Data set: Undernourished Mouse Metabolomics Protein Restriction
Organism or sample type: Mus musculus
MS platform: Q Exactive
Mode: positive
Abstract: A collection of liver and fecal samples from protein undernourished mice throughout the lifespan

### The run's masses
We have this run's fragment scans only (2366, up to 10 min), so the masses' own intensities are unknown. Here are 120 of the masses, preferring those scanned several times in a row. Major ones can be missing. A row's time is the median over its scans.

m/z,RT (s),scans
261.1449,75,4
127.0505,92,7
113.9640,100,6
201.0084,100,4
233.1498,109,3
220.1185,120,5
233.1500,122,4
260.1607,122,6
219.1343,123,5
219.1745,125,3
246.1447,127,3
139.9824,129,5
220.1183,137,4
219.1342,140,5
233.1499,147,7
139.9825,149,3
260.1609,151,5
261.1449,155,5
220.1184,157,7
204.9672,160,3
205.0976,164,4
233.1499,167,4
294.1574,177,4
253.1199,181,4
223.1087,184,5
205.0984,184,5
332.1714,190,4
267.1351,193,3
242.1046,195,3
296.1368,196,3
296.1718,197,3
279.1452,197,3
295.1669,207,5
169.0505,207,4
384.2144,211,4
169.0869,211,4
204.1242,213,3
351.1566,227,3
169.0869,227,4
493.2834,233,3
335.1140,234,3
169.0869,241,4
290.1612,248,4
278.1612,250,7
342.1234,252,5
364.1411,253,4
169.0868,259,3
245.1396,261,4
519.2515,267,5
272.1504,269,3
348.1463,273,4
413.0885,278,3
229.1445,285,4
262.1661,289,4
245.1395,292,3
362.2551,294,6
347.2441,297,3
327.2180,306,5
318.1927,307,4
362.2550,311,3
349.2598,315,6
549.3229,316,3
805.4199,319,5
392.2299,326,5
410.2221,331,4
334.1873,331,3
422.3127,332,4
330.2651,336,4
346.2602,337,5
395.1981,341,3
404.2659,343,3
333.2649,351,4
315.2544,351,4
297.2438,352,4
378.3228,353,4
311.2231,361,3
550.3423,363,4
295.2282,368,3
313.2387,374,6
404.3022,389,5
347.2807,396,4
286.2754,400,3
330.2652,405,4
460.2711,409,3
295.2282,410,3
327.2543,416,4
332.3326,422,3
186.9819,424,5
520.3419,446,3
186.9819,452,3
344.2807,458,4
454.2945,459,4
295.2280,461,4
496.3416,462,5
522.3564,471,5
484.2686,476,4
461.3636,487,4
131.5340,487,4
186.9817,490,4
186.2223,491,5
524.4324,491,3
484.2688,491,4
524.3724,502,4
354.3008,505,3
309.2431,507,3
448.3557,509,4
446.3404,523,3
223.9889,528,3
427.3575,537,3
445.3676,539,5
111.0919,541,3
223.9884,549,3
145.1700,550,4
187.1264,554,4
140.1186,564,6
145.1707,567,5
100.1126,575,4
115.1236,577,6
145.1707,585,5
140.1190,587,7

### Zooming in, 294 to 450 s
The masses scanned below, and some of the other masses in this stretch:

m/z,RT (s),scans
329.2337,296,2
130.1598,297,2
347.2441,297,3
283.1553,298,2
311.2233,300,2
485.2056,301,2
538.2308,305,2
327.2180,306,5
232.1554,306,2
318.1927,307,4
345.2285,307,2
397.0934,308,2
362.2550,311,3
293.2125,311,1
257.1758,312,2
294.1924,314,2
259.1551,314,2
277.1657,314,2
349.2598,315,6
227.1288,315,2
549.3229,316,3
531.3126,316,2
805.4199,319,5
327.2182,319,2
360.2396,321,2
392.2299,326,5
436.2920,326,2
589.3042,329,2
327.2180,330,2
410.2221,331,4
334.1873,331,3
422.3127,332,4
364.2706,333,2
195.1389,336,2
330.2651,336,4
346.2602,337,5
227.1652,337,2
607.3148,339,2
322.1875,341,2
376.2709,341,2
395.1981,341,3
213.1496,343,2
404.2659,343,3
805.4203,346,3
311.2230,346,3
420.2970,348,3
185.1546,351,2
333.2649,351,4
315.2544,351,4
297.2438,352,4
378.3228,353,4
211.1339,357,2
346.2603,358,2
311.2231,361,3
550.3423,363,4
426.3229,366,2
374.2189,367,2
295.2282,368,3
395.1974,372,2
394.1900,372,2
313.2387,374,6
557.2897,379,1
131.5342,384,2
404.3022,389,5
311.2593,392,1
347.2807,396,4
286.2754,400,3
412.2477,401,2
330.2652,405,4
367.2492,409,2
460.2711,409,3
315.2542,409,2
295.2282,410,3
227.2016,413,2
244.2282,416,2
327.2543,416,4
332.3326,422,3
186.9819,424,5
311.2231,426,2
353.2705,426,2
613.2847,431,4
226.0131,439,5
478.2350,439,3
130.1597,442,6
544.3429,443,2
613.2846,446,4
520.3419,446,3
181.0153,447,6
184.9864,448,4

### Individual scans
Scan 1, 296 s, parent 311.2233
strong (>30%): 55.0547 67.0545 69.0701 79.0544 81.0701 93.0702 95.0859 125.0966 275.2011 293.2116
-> Ion formula C18H31O4+; adduct and structure open. Estimated probability 1.00.
Peak assignments:
  m/z 293.2116 C18H29O3+
  m/z 275.2011 C18H27O2+
  m/z 125.0966 C8H13O+
  m/z 95.0859 C7H11+
  m/z 93.0702 C7H9+
  m/z 81.0701 C6H9+
  m/z 79.0544 C6H7+
  m/z 69.0701 C5H9+
  m/z 67.0545 C5H7+
  m/z 55.0547 C4H7+

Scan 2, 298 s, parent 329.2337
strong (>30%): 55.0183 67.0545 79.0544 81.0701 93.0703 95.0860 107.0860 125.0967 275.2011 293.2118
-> Ion formula C18H33O5+; adduct and structure open. Estimated probability 1.00.
Peak assignments:
  m/z 293.2118 C18H29O3+
  m/z 275.2011 C18H27O2+
  m/z 125.0967 C8H13O+
  m/z 107.0860 C8H11+
  m/z 95.0860 C7H11+
  m/z 93.0703 C7H9+
  m/z 81.0701 C6H9+
  m/z 79.0544 C6H7+
  m/z 67.0545 C5H7+
  m/z 55.0183 C3H3O+

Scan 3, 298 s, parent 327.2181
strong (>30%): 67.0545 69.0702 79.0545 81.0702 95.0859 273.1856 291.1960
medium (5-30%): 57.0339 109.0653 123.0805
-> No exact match. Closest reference: FA 18:2;O3 ([M+H-H2O]+ 311.2217), shifted by +15.9949 (+O). That gives C18H31O5+. The scaffold is a hypothesis.
Peak assignments:
  m/z 291.1960 C18H27O3+
  m/z 273.1856 C18H25O2+
  m/z 123.0805 C8H11O+
  m/z 109.0653 C7H9O+
  m/z 95.0859 C7H11+
  m/z 81.0702 C6H9+
  m/z 79.0545 C6H7+
  m/z 69.0702 C5H9+
  m/z 67.0545 C5H7+

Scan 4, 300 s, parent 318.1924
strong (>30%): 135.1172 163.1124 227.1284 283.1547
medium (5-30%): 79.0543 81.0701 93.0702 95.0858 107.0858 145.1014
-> C15H28NO6+; most likely C15H24O6 as [M+NH4]+. No structure assigned. Estimated probability 0.95.
Peak assignments:
  m/z 283.1547 C15H23O5+
  m/z 227.1284 C12H19O4+
  m/z 163.1124 C11H15O+
  m/z 145.1014 C11H13+
  m/z 135.1172 C10H15+
  m/z 107.0858 C8H11+
  m/z 95.0858 C7H11+
  m/z 93.0702 C7H9+
  m/z 81.0701 C6H9+
  m/z 79.0543 C6H7+

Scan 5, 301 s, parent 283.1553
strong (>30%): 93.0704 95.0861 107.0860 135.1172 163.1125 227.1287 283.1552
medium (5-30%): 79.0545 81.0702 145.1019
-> Ion formula C15H23O5+; adduct and structure open. Estimated probability 1.00.
Peak assignments:
  m/z 283.1552 C15H23O5+ (precursor)
  m/z 227.1287 C12H19O4+
  m/z 163.1125 C11H15O+
  m/z 145.1019 C11H13+
  m/z 135.1172 C10H15+
  m/z 107.0860 C8H11+
  m/z 95.0861 C7H11+
  m/z 93.0704 C7H9+
  m/z 81.0702 C6H9+
  m/z 79.0545 C6H7+

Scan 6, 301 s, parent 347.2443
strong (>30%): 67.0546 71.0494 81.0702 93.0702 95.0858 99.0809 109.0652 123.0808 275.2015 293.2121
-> C18H35O6+; most likely C18H34O6 as [M+H]+. No structure assigned. Estimated probability 0.96.
Peak assignments:
  m/z 293.2121 C18H29O3+
  m/z 275.2015 C18H27O2+
  m/z 123.0808 C8H11O+
  m/z 109.0652 C7H9O+
  m/z 99.0809 C6H11O+
  m/z 95.0858 C7H11+
  m/z 93.0702 C7H9+
  m/z 81.0702 C6H9+
  m/z 71.0494 C4H7O+
  m/z 67.0546 C5H7+

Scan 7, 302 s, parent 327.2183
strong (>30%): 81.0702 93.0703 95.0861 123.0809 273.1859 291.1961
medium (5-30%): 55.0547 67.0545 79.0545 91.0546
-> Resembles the [M+H-H2O]+ spectrum of FA 18:2;O3 (m/z 311.2217); the precursor differs by +O. That gives C18H31O5+. Reads as an extra oxygen (hydroxylated or oxidized form). Treat the relationship as a lead only.
Peak assignments:
  m/z 291.1961 C18H27O3+
  m/z 273.1859 C18H25O2+
  m/z 123.0809 C8H11O+
  m/z 95.0861 C7H11+
  m/z 93.0703 C7H9+
  m/z 91.0546 C7H7+
  m/z 81.0702 C6H9+
  m/z 79.0545 C6H7+
  m/z 67.0545 C5H7+
  m/z 55.0547 C4H7+

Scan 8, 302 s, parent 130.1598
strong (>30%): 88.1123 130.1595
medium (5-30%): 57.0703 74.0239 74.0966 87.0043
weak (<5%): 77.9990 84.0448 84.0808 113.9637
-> Ion formula C8H20N+; adduct and structure open. Estimated probability 1.00.
Peak assignments:
  m/z 130.1595 C8H20N+ (precursor)
  m/z 88.1123 C5H14N+
  m/z 74.0966 C4H12N+
  m/z 57.0703 C4H9+

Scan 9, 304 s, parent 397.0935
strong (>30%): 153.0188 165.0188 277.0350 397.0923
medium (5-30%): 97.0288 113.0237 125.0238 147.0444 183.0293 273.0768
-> C21H17O8+; most likely C21H16O8 as [M+H]+. No structure assigned. Estimated probability 0.97.
Peak assignments:
  m/z 397.0923 C21H17O8+ (precursor)
  m/z 277.0350 C13H9O7+
  m/z 273.0768 C15H13O5+
  m/z 183.0293 C8H7O5+
  m/z 165.0188 C8H5O4+
  m/z 153.0188 C7H5O4+
  m/z 147.0444 C9H7O2+
  m/z 125.0238 C6H5O3+
  m/z 113.0237 C5H5O3+
  m/z 97.0288 C5H5O2+

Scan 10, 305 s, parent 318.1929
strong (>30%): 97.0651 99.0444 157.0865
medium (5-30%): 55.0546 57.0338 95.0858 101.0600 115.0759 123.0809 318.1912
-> Ion formula C15H28NO6+; adduct and structure open. Estimated probability 0.98.
Peak assignments:
  m/z 318.1912 C15H28NO6+ (precursor)
  m/z 157.0865 C8H13O3+
  m/z 123.0809 C8H11O+
  m/z 115.0759 C6H11O2+
  m/z 101.0600 C5H9O2+
  m/z 99.0444 C5H7O2+
  m/z 97.0651 C6H9O+
  m/z 95.0858 C7H11+
  m/z 57.0338 C3H5O+
  m/z 55.0546 C4H7+

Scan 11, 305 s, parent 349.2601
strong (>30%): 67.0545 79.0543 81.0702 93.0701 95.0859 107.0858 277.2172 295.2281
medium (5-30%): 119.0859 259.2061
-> C18H37O6+; most likely C18H36O6 as [M+H]+. No structure assigned. Estimated probability 0.98. Likely class: Fatty Acyls.
Peak assignments:
  m/z 295.2281 C18H31O3+
  m/z 277.2172 C18H29O2+
  m/z 259.2061 C18H27O+
  m/z 119.0859 C9H11+
  m/z 107.0858 C8H11+
  m/z 95.0859 C7H11+
  m/z 93.0701 C7H9+
  m/z 81.0702 C6H9+
  m/z 79.0543 C6H7+
  m/z 67.0545 C5H7+
Possible structures for C18H36O6 [M+H]+ (probability):
  9,10,12,13-Tetrahydroxyoctadecanoic acid, CCCCCC(O)C(O)CC(O)C(O)CCCCCCCC(=O)O, p=19%
  O=C(O)CCCCCCCC(O)CCC(O)C(O)CCCCCO (in silico), p=5%
  other, p=76%

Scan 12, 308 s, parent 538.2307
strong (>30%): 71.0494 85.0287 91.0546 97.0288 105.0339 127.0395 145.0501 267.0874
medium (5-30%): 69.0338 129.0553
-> C26H36NO11+; most likely C26H32O11 as [M+NH4]+. No structure assigned. Estimated probability 0.98.
Peak assignments:
  m/z 267.0874 C13H15O6+
  m/z 145.0501 C6H9O4+
  m/z 129.0553 C6H9O3+
  m/z 127.0395 C6H7O3+
  m/z 105.0339 C7H5O+
  m/z 97.0288 C5H5O2+
  m/z 91.0546 C7H7+
  m/z 85.0287 C4H5O2+
  m/z 71.0494 C4H7O+
  m/z 69.0338 C4H5O+

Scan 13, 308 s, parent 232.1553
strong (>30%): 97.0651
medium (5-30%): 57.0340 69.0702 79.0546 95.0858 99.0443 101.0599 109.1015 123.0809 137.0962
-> Ion formula C11H22NO4+; adduct and structure open. Estimated probability 1.00.
Peak assignments:
  m/z 137.0962 C9H13O+
  m/z 123.0809 C8H11O+
  m/z 109.1015 C8H13+
  m/z 101.0599 C5H9O2+
  m/z 99.0443 C5H7O2+
  m/z 97.0651 C6H9O+
  m/z 95.0858 C7H11+
  m/z 79.0546 C6H7+
  m/z 69.0702 C5H9+
  m/z 57.0340 C3H5O+

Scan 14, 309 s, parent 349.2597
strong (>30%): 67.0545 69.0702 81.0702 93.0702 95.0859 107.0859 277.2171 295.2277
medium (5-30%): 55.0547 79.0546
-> C18H37O6+; most likely C18H36O6 as [M+H]+. No structure assigned. Estimated probability 0.98.
Peak assignments:
  m/z 295.2277 C18H31O3+
  m/z 277.2171 C18H29O2+
  m/z 107.0859 C8H11+
  m/z 95.0859 C7H11+
  m/z 93.0702 C7H9+
  m/z 81.0702 C6H9+
  m/z 79.0546 C6H7+
  m/z 69.0702 C5H9+
  m/z 67.0545 C5H7+
  m/z 55.0547 C4H7+
Possible structures for C18H36O6 [M+H]+ (probability):
  9,10,12,13-Tetrahydroxyoctadecanoic acid, CCCCCC(O)C(O)CC(O)C(O)CCCCCCCC(=O)O, p=19%
  O=C(O)CCCCCCCC(O)CCC(O)C(O)CCCCCO (in silico), p=5%
  other, p=76%

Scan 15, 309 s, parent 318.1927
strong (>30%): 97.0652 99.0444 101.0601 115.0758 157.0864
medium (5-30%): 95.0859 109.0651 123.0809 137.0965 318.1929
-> Ion formula C15H28NO6+; adduct and structure open. Estimated probability 0.98.
Peak assignments:
  m/z 318.1929 C15H28NO6+ (precursor)
  m/z 157.0864 C8H13O3+
  m/z 137.0965 C9H13O+
  m/z 123.0809 C8H11O+
  m/z 115.0758 C6H11O2+
  m/z 109.0651 C7H9O+
  m/z 101.0601 C5H9O2+
  m/z 99.0444 C5H7O2+
  m/z 97.0652 C6H9O+
  m/z 95.0859 C7H11+

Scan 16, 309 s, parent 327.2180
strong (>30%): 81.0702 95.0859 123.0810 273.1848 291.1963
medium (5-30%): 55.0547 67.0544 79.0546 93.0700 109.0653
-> Ion formula C18H31O5+; adduct and structure open. Estimated probability 1.00.
Peak assignments:
  m/z 291.1963 C18H27O3+
  m/z 273.1848 C18H25O2+
  m/z 123.0810 C8H11O+
  m/z 109.0653 C7H9O+
  m/z 95.0859 C7H11+
  m/z 93.0700 C7H9+
  m/z 81.0702 C6H9+
  m/z 79.0546 C6H7+
  m/z 67.0544 C5H7+
  m/z 55.0547 C4H7+

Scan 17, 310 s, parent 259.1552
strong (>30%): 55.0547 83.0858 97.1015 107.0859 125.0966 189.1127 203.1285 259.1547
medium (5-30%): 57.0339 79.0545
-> Level 3: related to the [M+H]+ ion of Diethyl 2-methyl-3-oxosuccinate, CCOC(=O)C(=O)C(C)C(=O)OCC, with +C4H8 (+56.0626 Da). So [M+H]+ of C13H22O5. The link is tentative.
Peak assignments:
  m/z 259.1547 C13H23O5+ (precursor)
  m/z 203.1285 C10H19O4+
  m/z 125.0966 C8H13O+
  m/z 107.0859 C8H11+
  m/z 97.1015 C7H13+
  m/z 83.0858 C6H11+
  m/z 79.0545 C6H7+
  m/z 57.0339 C3H5O+
  m/z 55.0547 C4H7+

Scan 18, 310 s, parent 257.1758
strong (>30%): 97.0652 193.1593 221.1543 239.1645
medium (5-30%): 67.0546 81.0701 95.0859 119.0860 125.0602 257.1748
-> C14H25O4+; most likely C14H24O4 as [M+H]+. No structure assigned. Estimated probability 0.92.
Peak assignments:
  m/z 257.1748 C14H25O4+ (precursor)
  m/z 239.1645 C14H23O3+
  m/z 221.1543 C14H21O2+
  m/z 193.1593 C13H21O+
  m/z 125.0602 C7H9O2+
  m/z 119.0860 C9H11+
  m/z 97.0652 C6H9O+
  m/z 95.0859 C7H11+
  m/z 81.0701 C6H9+
  m/z 67.0546 C5H7+

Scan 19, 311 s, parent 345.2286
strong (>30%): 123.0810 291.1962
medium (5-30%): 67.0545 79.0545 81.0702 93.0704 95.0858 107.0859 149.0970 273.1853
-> C18H33O6+; most likely C18H32O6 as [M+H]+. No structure assigned. Estimated probability 0.90.
Peak assignments:
  m/z 291.1962 C18H27O3+
  m/z 273.1853 C18H25O2+
  m/z 149.0970 C10H13O+
  m/z 123.0810 C8H11O+
  m/z 107.0859 C8H11+
  m/z 95.0858 C7H11+
  m/z 93.0704 C7H9+
  m/z 81.0702 C6H9+
  m/z 79.0545 C6H7+
  m/z 67.0545 C5H7+
Possible structures for C18H32O6 [M+H]+ (probability):
  delta14-10-PhytoF, CCC(O)C=CC1OC(C(O)CCCCCCCC(=O)O)CC1O, p=7%
  FA 18:2+4O, CCC(O)C1CC(O)C(C=CC(O)CCCCCCCC(=O)O)O1, p=6%
  delta10-13-PhytoF, CCC1OC(C(O)C=CC(O)CCCCCCCC(=O)O)CC1O, p=4%
  delta14-9-PhytoF, CCC(O)C=CC(O)C1CC(O)C(CCCCCCCC(=O)O)O1, p=4%
  other, p=79%

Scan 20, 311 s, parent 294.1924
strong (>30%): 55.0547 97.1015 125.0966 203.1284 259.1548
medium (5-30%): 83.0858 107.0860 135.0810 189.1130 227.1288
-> C13H28NO6+; most likely C13H24O6 as [M+NH4]+. No structure assigned. Estimated probability 1.00.
Peak assignments:
  m/z 259.1548 C13H23O5+
  m/z 227.1288 C12H19O4+
  m/z 203.1284 C10H19O4+
  m/z 189.1130 C9H17O4+
  m/z 135.0810 C9H11O+
  m/z 125.0966 C8H13O+
  m/z 107.0860 C8H11+
  m/z 97.1015 C7H13+
  m/z 83.0858 C6H11+
  m/z 55.0547 C4H7+
Possible structures for C13H24O6 [M+NH4]+ (probability):
  9-O-(2,3-dihydroxypropyl) 1-O-methyl nonanedioate, COC(=O)CCCCCCCC(=O)OCC(O)CO (in silico), p=9%
  COC(=O)CCCCCCCC(=O)OC(CO)CO (in silico), p=3%
  other, p=88%

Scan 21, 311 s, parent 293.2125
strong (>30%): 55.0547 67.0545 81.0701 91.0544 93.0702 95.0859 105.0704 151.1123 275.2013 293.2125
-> Ion formula C18H29O3+; adduct and structure open. Estimated probability 1.00.
Peak assignments:
  m/z 293.2125 C18H29O3+ (precursor)
  m/z 275.2013 C18H27O2+
  m/z 151.1123 C10H15O+
  m/z 105.0704 C8H9+
  m/z 95.0859 C7H11+
  m/z 93.0702 C7H9+
  m/z 91.0544 C7H7+
  m/z 81.0701 C6H9+
  m/z 67.0545 C5H7+
  m/z 55.0547 C4H7+

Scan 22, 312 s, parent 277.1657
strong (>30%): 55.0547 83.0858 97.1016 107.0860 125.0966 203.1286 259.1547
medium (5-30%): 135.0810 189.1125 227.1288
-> Appears at about the same time as scan 20, and together they fit one molecule, C13H24O6, as [M+NH4]+ there and [M+H]+ here. That would make the ion C13H25O6+.
Peak assignments:
  m/z 259.1547 C13H23O5+
  m/z 189.1125 C9H17O4+
  m/z 135.0810 C9H11O+
  m/z 125.0966 C8H13O+
  m/z 107.0860 C8H11+
  m/z 97.1016 C7H13+
  m/z 83.0858 C6H11+
  m/z 55.0547 C4H7+

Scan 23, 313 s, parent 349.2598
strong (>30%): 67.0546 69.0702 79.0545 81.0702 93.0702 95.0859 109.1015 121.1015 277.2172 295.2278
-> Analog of FA 18:1;O2; mass difference +34.0055, +H2O2. So [M+H]+ of C18H36O6. The formula is firmer than the structure.
Peak assignments:
  m/z 295.2278 C18H31O3+
  m/z 277.2172 C18H29O2+
  m/z 121.1015 C9H13+
  m/z 109.1015 C8H13+
  m/z 95.0859 C7H11+
  m/z 93.0702 C7H9+
  m/z 81.0702 C6H9+
  m/z 79.0545 C6H7+
  m/z 69.0702 C5H9+
  m/z 67.0546 C5H7+

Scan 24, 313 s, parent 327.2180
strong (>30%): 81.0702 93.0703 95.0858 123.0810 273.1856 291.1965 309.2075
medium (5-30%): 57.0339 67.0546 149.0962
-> Comes out with scan 19, and the two masses fit one molecule, C18H32O6, as [M+H]+ there and [M+H-H2O]+ here. The ion is then C18H31O5+.
Peak assignments:
  m/z 309.2075 C18H29O4+
  m/z 291.1965 C18H27O3+
  m/z 273.1856 C18H25O2+
  m/z 149.0962 C10H13O+
  m/z 123.0810 C8H11O+
  m/z 95.0858 C7H11+
  m/z 93.0703 C7H9+
  m/z 81.0702 C6H9+
  m/z 67.0546 C5H7+

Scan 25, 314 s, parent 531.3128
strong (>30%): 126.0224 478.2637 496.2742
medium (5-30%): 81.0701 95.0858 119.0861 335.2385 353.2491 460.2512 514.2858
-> Level 3: related to the [M+NH4]+ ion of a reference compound, CC(CCC(=O)O)C1CCC2C3C(O)CC4CC(NCCS(=O)(=O)O)CCC4(C)C3CCC12C, with +O -H2 (+13.9793 Da). Ion C26H47N2O7S+, neutral C26H43NO7S. Most simply CH2 oxidized to a carbonyl, position undetermined. The formula is firmer than the structure.
Peak assignments:
  m/z 514.2858 C26H44NO7S+
  m/z 496.2742 C26H42NO6S+
  m/z 478.2637 C26H40NO5S+
  m/z 460.2512 C26H38NO4S+
  m/z 126.0224 C2H8NO3S+
  m/z 119.0861 C9H11+
  m/z 95.0858 C7H11+
  m/z 81.0701 C6H9+

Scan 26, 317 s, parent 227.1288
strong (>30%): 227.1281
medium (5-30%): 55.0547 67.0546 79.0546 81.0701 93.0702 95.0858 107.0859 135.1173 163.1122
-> Ion formula C12H19O4+; adduct and structure open. Estimated probability 0.99.
Peak assignments:
  m/z 227.1281 C12H19O4+ (precursor)
  m/z 163.1122 C11H15O+
  m/z 135.1173 C10H15+
  m/z 107.0859 C8H11+
  m/z 95.0858 C7H11+
  m/z 93.0702 C7H9+
  m/z 81.0701 C6H9+
  m/z 79.0546 C6H7+
  m/z 67.0546 C5H7+
  m/z 55.0547 C4H7+

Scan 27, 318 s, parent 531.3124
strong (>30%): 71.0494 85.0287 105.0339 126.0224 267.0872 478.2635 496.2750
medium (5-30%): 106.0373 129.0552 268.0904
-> C26H47N2O7S+; most likely C26H43NO7S as [M+NH4]+. No structure assigned. This scan alone may not settle the call. Estimated probability 0.83.
Peak assignments:
  m/z 496.2750 C26H42NO6S+
  m/z 478.2635 C26H40NO5S+
  m/z 267.0872 C13H15O6+
  m/z 129.0552 C6H9O3+
  m/z 126.0224 C2H8NO3S+
  m/z 105.0339 C7H5O+
  m/z 85.0287 C4H5O2+
  m/z 71.0494 C4H7O+
Possible structures for C26H43NO7S [M+NH4]+ (probability):
  CC(CCC(=O)NCCS(=O)(=O)O)C1CCC2C3C(=O)C(O)C4CC(O)CCC4(C)C3CCC12C (in silico), p=11%
  7-oxo-taurodeoxycholate, CC(CCC(=O)NCCS(=O)(=O)O)C1CCC2C3C(=O)CC4CC(O)CCC4(C)C3CC(O)C12C, p=11%
  other, p=78%

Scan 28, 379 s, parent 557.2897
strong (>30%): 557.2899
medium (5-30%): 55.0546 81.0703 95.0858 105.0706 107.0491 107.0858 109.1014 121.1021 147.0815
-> Ion formula probably C30H46KO7+. This ion alone may not settle the call. Estimated probability 0.61.
Peak assignments:
  m/z 557.2899 C30H46KO7+ (precursor)
  m/z 147.0815 C10H11O+
  m/z 121.1021 C9H13+
  m/z 109.1014 C8H13+
  m/z 107.0858 C8H11+
  m/z 107.0491 C7H7O+
  m/z 105.0706 C8H9+
  m/z 95.0858 C7H11+
  m/z 81.0703 C6H9+
  m/z 55.0546 C4H7+

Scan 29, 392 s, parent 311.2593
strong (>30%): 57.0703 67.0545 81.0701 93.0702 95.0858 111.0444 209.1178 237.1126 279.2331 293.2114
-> Ion formula C19H35O3+; adduct and structure open. Estimated probability 1.00.
Peak assignments:
  m/z 279.2331 C18H31O2+
  m/z 111.0444 C6H7O2+
  m/z 95.0858 C7H11+
  m/z 93.0702 C7H9+
  m/z 81.0701 C6H9+
  m/z 67.0545 C5H7+
  m/z 57.0703 C4H9+

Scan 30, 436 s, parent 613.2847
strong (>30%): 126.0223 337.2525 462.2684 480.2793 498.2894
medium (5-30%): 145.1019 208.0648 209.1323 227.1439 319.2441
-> [M+NH4]+ of C26H45NO10S2; a weak lead is 3-Sulfocholyltaurine, CC(CCC(=O)NCCS(=O)(=O)O)C1CCC2C3C(O)CC4CC(OS(=O)(=O)O)CCC4(C)C3CC(O)C12C or something close to it. Estimated probability 0.52. Likely class: Steroids and steroid derivatives.
Peak assignments:
  m/z 480.2793 C22H42NO10+
  m/z 227.1439 C16H19O+
  m/z 208.0648 C7H14NO4S+
  m/z 145.1019 C11H13+
  m/z 126.0223 C2H8NO3S+
Possible structures for C26H45NO10S2 [M+NH4]+ (probability):
  3-Sulfocholyltaurine, CC(CCC(=O)NCCS(=O)(=O)O)C1CCC2C3C(O)CC4CC(OS(=O)(=O)O)CCC4(C)C3CC(O)C12C, p=26%
  CC(CCC(=O)NCCS(=O)(=O)O)C1CCC2C3C(OS(=O)(=O)O)CC4CC(O)CCC4(C)C3CC(O)C12C, p=16%
  other, p=58%

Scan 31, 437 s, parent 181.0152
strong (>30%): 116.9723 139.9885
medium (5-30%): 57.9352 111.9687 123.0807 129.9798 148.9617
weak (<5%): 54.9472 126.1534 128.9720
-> Reads as inorganic or metal-containing ion. Estimated probability 0.80.

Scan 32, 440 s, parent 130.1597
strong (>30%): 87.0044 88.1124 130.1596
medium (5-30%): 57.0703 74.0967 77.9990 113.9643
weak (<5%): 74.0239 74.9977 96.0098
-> Ion formula C8H20N+; adduct and structure open.

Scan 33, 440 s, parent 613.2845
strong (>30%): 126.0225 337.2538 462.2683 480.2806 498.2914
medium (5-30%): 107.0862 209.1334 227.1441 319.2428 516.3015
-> [M+NH4]+ of C26H45NO10S2; a weak lead is 3-Sulfocholyltaurine, CC(CCC(=O)NCCS(=O)(=O)O)C1CCC2C3C(O)CC4CC(OS(=O)(=O)O)CCC4(C)C3CC(O)C12C or something close to it. Estimated probability 0.52. Likely class: Steroids and steroid derivatives.
Peak assignments:
  m/z 516.3015 C26H46NO7S+
  m/z 498.2914 C23H48NO6S2+
  m/z 227.1441 C16H19O+
  m/z 126.0225 C2H8NO3S+
  m/z 107.0862 C8H11+
Possible structures for C26H45NO10S2 [M+NH4]+ (probability):
  3-Sulfocholyltaurine, CC(CCC(=O)NCCS(=O)(=O)O)C1CCC2C3C(O)CC4CC(OS(=O)(=O)O)CCC4(C)C3CC(O)C12C, p=26%
  CC(CCC(=O)NCCS(=O)(=O)O)C1CCC2C3C(OS(=O)(=O)O)CC4CC(O)CCC4(C)C3CC(O)C12C, p=16%
  other, p=58%

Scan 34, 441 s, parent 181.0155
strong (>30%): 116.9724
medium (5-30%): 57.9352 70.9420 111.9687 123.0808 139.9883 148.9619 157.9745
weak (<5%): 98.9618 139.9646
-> Reads as inorganic or metal-containing ion. Estimated probability 0.80.

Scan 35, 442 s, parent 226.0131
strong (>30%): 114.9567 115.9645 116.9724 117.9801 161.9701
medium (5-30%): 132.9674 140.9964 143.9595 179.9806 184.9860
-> Reads as inorganic or metal-containing ion. Estimated probability 0.80.

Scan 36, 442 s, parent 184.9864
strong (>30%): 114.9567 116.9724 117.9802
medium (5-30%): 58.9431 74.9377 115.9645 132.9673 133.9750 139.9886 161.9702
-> Reads as inorganic or metal-containing ion. Estimated probability 0.80.

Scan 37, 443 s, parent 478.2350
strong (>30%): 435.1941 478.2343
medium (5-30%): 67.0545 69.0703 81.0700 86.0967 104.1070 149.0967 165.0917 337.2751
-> Low-mass fragments fit 104.1070 C5H14NO+, 86.0967 C5H12N+, 81.0700 C6H9+, 69.0703 C5H9+, 67.0545 C5H7+. Commonly read as 104.1070 (choline), though other structures fit. No confident formula. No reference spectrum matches.

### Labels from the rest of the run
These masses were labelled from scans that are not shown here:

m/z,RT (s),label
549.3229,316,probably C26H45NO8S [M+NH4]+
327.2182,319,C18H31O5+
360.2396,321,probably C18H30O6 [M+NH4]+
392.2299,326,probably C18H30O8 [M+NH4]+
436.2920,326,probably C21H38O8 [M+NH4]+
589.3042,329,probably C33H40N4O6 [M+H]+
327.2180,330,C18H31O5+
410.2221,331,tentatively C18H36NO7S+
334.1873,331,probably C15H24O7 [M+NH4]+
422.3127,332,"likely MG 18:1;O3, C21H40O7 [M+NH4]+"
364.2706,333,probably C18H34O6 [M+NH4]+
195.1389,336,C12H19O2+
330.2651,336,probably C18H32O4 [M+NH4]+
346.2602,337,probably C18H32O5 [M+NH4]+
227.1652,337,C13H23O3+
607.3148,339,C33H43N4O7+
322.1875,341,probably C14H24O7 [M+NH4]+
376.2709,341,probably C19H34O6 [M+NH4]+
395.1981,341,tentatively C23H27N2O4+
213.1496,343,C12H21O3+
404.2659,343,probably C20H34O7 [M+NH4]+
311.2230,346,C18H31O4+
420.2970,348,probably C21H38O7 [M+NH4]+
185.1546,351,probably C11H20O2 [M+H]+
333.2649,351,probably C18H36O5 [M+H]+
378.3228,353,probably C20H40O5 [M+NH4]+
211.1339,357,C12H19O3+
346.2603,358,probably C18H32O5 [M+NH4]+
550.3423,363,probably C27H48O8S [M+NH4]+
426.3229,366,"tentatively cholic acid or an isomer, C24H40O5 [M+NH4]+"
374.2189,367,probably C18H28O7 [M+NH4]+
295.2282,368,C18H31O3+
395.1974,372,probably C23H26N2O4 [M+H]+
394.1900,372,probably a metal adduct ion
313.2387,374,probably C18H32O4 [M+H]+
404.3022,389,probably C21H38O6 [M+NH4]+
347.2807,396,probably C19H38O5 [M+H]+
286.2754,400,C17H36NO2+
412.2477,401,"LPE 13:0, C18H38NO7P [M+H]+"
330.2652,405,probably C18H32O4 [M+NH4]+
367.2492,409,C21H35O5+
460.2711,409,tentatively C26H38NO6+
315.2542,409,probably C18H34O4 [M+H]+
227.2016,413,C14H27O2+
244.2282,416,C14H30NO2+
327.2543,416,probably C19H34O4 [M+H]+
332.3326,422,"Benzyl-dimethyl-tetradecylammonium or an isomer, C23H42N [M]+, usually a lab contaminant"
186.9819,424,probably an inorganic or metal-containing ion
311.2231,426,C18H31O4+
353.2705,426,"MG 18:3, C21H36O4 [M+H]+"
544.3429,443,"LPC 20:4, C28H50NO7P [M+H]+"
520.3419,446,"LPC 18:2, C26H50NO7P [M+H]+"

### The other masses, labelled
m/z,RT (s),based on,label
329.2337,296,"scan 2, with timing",probably [M+H-H2O]+ of the molecule that gives 347.2441 (C18H34O6)
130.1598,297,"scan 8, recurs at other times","C8H20N+ (perhaps background, or a peak's tail)"
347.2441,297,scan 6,probably C18H34O6 [M+H]+
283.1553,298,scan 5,C15H23O5+
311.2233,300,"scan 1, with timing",probably [M+H-2H2O]+ of the molecule that gives 347.2441 (C18H34O6)
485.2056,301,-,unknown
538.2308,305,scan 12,probably C26H32O11 [M+NH4]+
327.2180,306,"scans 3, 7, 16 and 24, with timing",probably [M+H-H2O]+ of the molecule that gives 345.2285 (C18H32O6)
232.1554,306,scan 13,C11H22NO4+
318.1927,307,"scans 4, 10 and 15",probably C15H24O6 [M+NH4]+
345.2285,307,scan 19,probably C18H32O6 [M+H]+
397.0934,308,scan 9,probably C21H16O8 [M+H]+
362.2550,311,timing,probably [M+NH4]+ of the molecule that gives 345.2285 (C18H32O6)
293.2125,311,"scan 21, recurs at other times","C18H29O3+ (perhaps background, or a peak's tail)"
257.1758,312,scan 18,probably C14H24O4 [M+H]+
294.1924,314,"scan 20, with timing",probably [M+NH4]+ of the molecule that gives 277.1657 (C13H24O6)
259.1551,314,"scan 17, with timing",probably [M+H-H2O]+ of the molecule that gives 277.1657 (C13H24O6)
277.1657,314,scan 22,probably C13H24O6 [M+H]+
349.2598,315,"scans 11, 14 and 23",probably C18H36O6 [M+H]+
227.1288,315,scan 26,C12H19O4+
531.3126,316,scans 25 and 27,probably C26H43NO7S [M+NH4]+
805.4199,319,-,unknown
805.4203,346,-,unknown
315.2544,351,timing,probably [M+H-H2O]+ of the molecule that gives 333.2649 (C18H36O5)
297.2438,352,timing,probably [M+H-2H2O]+ of the molecule that gives 333.2649 (C18H36O5)
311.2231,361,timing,probably [M+H-H2O]+ of the molecule that gives 346.2603 (C18H32O5)
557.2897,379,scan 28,tentatively C30H46KO7+
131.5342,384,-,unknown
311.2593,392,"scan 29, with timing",probably [M+H-2H2O]+ of the molecule that gives 347.2807 (C19H38O5)
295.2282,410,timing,probably [M+H-H2O]+ of the molecule that gives 330.2652 (C18H32O4)
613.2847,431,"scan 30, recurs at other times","tentatively 3-Sulfocholyltaurine or an isomer, C26H45NO10S2 [M+NH4]+ (perhaps background, or a peak's tail)"
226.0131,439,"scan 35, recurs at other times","probably an inorganic or metal-containing ion (perhaps background, or a peak's tail)"
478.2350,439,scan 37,unknown
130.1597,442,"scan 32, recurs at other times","probably C8H20N+ (perhaps background, or a peak's tail)"
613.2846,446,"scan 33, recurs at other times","tentatively 3-Sulfocholyltaurine or an isomer, C26H45NO10S2 [M+NH4]+ (perhaps background, or a peak's tail)"
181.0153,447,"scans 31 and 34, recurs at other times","probably an inorganic or metal-containing ion (perhaps background, or a peak's tail)"
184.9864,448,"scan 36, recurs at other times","probably an inorganic or metal-containing ion (perhaps background, or a peak's tail)"

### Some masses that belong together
- At 297 s, 3 masses probably come from one molecule, C18H34O6: 347.2441 [M+H]+, 329.2337 [M+H-H2O]+ and 311.2233 [M+H-2H2O]+.
- At 307 s, 3 masses probably come from one molecule, C18H32O6: 345.2285 [M+H]+, 362.2550 [M+NH4]+ and 327.2180 [M+H-H2O]+.
- At 314 s, 3 masses probably come from one molecule, C13H24O6: 277.1657 [M+H]+, 294.1924 [M+NH4]+ and 259.1551 [M+H-H2O]+.
- At 351 s, 3 masses probably come from one molecule, C18H36O5: 333.2649 [M+H]+, 315.2544 [M+H-H2O]+ and 297.2438 [M+H-2H2O]+.
- At 358 s, 2 masses probably come from one molecule, C18H32O5: 346.2603 [M+NH4]+ and 311.2231 [M+H-H2O]+.
- At 396 s, 2 masses probably come from one molecule, C19H38O5: 347.2807 [M+H]+ and 311.2593 [M+H-2H2O]+.
- At 405 s, 2 masses probably come from one molecule, C18H32O4: 330.2652 [M+NH4]+ and 295.2282 [M+H-H2O]+.